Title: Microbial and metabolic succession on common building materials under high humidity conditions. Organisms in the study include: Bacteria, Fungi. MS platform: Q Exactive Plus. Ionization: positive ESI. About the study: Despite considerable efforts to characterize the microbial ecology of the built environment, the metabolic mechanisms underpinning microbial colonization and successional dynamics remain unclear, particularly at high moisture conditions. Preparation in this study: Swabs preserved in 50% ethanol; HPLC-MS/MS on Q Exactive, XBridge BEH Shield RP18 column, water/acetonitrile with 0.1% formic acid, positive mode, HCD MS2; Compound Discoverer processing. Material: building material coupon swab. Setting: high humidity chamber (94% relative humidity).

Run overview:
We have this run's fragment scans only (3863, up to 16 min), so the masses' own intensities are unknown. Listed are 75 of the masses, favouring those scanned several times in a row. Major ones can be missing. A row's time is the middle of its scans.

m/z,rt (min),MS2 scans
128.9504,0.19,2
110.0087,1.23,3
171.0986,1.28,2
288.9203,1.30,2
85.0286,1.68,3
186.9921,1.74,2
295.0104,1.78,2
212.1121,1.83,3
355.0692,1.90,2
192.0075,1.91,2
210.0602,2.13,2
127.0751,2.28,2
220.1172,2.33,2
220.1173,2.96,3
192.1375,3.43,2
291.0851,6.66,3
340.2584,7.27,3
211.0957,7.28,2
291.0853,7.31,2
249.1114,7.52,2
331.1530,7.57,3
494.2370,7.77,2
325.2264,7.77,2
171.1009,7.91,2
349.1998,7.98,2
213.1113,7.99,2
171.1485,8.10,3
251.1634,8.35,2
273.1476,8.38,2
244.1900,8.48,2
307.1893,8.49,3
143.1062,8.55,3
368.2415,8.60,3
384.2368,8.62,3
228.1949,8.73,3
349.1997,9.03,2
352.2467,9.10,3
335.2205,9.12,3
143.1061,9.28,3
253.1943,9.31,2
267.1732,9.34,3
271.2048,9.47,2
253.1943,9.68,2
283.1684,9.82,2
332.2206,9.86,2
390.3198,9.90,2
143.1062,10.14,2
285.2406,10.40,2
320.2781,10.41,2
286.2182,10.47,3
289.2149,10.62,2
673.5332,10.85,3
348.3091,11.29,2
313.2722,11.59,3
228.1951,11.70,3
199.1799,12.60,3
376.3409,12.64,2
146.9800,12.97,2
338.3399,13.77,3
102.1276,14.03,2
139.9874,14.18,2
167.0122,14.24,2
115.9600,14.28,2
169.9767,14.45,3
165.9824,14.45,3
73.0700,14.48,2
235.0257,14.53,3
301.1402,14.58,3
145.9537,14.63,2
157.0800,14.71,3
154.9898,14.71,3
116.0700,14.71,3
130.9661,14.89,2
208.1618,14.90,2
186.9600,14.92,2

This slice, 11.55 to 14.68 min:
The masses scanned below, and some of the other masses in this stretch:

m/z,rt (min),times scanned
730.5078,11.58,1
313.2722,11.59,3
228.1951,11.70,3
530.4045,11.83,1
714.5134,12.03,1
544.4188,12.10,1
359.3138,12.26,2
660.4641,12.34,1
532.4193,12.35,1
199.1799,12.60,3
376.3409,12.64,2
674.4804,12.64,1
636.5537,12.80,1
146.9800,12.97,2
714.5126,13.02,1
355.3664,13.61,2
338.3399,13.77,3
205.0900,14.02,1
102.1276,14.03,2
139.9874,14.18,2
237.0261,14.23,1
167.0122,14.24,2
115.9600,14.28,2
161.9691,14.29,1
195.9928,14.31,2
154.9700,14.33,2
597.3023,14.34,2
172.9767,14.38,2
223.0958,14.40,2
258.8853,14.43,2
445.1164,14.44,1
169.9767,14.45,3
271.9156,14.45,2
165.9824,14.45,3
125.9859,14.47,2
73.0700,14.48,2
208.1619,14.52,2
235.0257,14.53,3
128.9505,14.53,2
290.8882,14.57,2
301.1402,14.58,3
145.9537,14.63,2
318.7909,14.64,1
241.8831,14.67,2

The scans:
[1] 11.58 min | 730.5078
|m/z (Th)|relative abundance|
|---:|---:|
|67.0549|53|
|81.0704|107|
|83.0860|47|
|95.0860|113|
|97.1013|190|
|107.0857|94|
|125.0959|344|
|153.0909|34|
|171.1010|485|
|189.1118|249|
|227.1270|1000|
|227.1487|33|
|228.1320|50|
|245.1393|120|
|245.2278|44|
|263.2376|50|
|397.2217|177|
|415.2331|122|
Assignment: Fragment formulas: 227.1270 C12H19O4+, 189.1118 C9H17O4+, 171.1010 C9H15O3+, 125.0959 C8H13O+. C39H72NO11+; most likely C39H68O11 as [M+NH4]+. No structure assigned. Estimated probability 0.83.

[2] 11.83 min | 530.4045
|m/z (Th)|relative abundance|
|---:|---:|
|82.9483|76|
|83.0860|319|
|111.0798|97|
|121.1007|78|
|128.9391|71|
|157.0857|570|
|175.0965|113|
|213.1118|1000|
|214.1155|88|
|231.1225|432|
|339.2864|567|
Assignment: Assigned product ions: 231.1225 C11H19O5+, 213.1118 C11H17O4+, 175.0965 C8H15O4+, 157.0857 C8H13O3+, 111.0798 C7H11O+, 83.0860 C6H11+. Ion formula probably C29H56NO7+.

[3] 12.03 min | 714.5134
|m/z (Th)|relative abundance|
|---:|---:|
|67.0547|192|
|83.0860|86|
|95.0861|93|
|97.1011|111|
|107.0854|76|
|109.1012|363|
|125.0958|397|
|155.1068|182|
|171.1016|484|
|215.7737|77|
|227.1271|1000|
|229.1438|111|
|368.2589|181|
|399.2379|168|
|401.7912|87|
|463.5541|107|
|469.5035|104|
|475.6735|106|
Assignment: Tentative formulas, best first: C39H72NO10+, score 0.73. If C39H72NO10+: fragments: 227.1271 C12H19O4+, 171.1016 C9H15O3+, 125.0958 C8H13O+, 109.1012 C8H13+.

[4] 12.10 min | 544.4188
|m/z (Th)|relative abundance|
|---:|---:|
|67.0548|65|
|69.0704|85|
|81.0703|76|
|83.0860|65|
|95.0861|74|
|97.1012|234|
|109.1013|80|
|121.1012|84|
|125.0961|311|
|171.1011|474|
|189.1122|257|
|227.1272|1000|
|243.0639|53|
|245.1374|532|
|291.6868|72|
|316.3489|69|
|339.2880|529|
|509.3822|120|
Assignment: Losses from the precursor: H2O + NH3 to 509.3822. Fragments: 339.2880 C21H39O3+, 245.1374 C12H21O5+, 227.1272 C12H19O4+. Ion formula probably C30H58NO7+.

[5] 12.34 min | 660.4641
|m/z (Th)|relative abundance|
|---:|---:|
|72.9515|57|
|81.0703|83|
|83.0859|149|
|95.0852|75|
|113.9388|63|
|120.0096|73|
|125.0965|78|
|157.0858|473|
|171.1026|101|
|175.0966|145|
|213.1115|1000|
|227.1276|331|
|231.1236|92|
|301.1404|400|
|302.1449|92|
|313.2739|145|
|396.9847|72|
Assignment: Small ions: 157.0858 C8H13O3+, 125.0965 C8H13O+, 95.0852 C7H11+, 83.0859 C6H11+, 81.0703 C6H9+. Tentative formulas, best first: C33H67NNaO10+, score 0.18.

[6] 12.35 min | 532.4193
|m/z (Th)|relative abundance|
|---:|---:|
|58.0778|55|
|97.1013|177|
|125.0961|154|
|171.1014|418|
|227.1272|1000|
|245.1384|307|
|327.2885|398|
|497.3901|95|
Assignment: Fragments: 327.2885 C20H39O3+, 227.1272 C12H19O4+, 171.1014 C9H15O3+. Ion formula probably C29H58NO7+.

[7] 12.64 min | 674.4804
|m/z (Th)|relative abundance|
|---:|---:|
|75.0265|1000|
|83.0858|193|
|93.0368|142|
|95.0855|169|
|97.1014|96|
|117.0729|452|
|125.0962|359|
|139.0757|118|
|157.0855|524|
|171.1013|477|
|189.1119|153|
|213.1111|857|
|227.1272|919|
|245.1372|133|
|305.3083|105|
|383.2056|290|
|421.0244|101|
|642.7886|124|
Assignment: Small ions: 139.0757 C8H11O2+, 125.0962 C8H13O+, 97.1014 C7H13+, 95.0855 C7H11+, 83.0858 C6H11+.

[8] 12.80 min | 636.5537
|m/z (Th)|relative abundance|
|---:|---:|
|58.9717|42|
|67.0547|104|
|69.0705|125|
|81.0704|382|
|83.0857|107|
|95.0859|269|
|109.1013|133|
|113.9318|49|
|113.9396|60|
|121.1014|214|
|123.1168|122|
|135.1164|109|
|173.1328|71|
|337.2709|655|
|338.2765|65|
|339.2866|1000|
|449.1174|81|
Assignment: Fragment formulas: 121.1014 C9H13+, 109.1013 C8H13+, 95.0859 C7H11+, 81.0704 C6H9+. Ion formula C39H74NO5+; adduct and structure open.

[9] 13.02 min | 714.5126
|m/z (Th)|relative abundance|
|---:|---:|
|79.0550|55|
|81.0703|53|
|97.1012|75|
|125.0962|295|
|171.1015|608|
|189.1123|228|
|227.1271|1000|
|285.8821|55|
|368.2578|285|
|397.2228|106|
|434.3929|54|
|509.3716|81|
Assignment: Tentative formulas, best first: C39H72NO10+, score 0.82. If C39H72NO10+: fragment formulas: 227.1271 C12H19O4+, 171.1015 C9H15O3+.

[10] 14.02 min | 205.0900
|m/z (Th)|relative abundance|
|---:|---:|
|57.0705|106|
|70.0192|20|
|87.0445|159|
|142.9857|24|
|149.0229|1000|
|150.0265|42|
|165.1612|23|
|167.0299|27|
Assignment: Small ions: 87.0445 C4H7O2+, 57.0705 C4H9+.

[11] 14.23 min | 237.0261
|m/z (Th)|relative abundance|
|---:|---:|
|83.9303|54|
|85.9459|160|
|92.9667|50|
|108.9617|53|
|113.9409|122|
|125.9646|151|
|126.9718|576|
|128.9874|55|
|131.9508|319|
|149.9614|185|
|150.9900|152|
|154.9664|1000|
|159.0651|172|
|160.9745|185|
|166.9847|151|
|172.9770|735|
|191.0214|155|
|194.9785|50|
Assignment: Reads as inorganic or metal-containing ion. Estimated probability 0.80.

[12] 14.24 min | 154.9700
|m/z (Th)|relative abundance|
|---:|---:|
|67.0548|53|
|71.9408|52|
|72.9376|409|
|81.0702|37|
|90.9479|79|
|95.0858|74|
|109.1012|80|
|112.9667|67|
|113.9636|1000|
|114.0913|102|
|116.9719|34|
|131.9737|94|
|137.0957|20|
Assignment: Reads as inorganic or metal-containing ion. Estimated probability 0.80.

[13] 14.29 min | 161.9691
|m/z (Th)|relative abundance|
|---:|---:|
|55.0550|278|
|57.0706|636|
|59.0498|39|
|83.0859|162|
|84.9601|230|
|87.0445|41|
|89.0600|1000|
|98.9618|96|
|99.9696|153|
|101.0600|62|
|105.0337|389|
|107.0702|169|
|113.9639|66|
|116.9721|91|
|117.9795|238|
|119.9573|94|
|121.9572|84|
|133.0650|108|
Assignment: Losses from the precursor: CO2 to 117.9795.

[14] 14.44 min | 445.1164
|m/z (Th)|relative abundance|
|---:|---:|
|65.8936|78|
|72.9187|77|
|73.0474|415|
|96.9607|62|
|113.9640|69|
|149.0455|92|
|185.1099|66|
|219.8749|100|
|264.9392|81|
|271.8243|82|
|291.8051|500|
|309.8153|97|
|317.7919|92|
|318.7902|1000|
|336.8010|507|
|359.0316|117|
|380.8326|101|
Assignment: Reads as metal adduct ion. Estimated probability 0.96.

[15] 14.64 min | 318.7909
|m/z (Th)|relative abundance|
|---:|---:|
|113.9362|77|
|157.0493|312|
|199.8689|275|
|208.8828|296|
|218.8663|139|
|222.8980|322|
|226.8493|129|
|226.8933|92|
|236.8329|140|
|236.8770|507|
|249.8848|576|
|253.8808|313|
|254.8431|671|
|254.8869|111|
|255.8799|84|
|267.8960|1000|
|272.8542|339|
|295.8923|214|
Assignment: Reads as inorganic or metal-containing ion. Estimated probability 0.80.

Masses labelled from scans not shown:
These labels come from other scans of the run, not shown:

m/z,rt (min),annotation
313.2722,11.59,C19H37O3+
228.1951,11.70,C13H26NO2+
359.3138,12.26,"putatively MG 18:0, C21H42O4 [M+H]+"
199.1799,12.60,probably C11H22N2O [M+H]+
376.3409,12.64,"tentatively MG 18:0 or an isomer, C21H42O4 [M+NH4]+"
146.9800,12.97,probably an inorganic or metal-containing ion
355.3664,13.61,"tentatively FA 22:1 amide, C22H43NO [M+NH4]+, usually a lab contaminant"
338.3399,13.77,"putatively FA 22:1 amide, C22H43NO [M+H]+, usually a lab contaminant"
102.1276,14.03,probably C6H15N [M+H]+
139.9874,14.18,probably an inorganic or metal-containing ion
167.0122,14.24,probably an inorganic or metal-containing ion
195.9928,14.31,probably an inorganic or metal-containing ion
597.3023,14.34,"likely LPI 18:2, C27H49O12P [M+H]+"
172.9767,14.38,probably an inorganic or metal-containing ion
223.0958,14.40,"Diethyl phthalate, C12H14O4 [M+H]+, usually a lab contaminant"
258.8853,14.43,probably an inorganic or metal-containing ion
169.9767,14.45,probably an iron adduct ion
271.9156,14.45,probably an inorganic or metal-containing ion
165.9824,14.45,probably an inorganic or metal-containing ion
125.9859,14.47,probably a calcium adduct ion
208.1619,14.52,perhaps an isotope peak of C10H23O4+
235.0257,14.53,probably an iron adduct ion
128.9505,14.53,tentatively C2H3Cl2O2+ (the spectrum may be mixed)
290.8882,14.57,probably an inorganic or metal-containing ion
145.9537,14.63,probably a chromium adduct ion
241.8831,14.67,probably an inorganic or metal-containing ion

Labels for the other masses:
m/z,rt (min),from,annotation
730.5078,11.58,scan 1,probably C39H68O11 [M+NH4]+
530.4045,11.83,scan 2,tentatively C29H56NO7+
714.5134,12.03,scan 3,not assigned
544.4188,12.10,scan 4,tentatively C30H58NO7+
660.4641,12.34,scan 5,not assigned
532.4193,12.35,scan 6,tentatively C29H58NO7+
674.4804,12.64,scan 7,not assigned
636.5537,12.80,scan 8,probably C39H74NO5+
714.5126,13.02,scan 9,not assigned
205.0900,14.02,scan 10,not assigned
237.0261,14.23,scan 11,probably an inorganic or metal-containing ion
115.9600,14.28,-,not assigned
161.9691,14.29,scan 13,not assigned
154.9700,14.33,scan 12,probably an inorganic or metal-containing ion
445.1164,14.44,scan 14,probably a metal adduct ion
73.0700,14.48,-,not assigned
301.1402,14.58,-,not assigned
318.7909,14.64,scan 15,probably an inorganic or metal-containing ion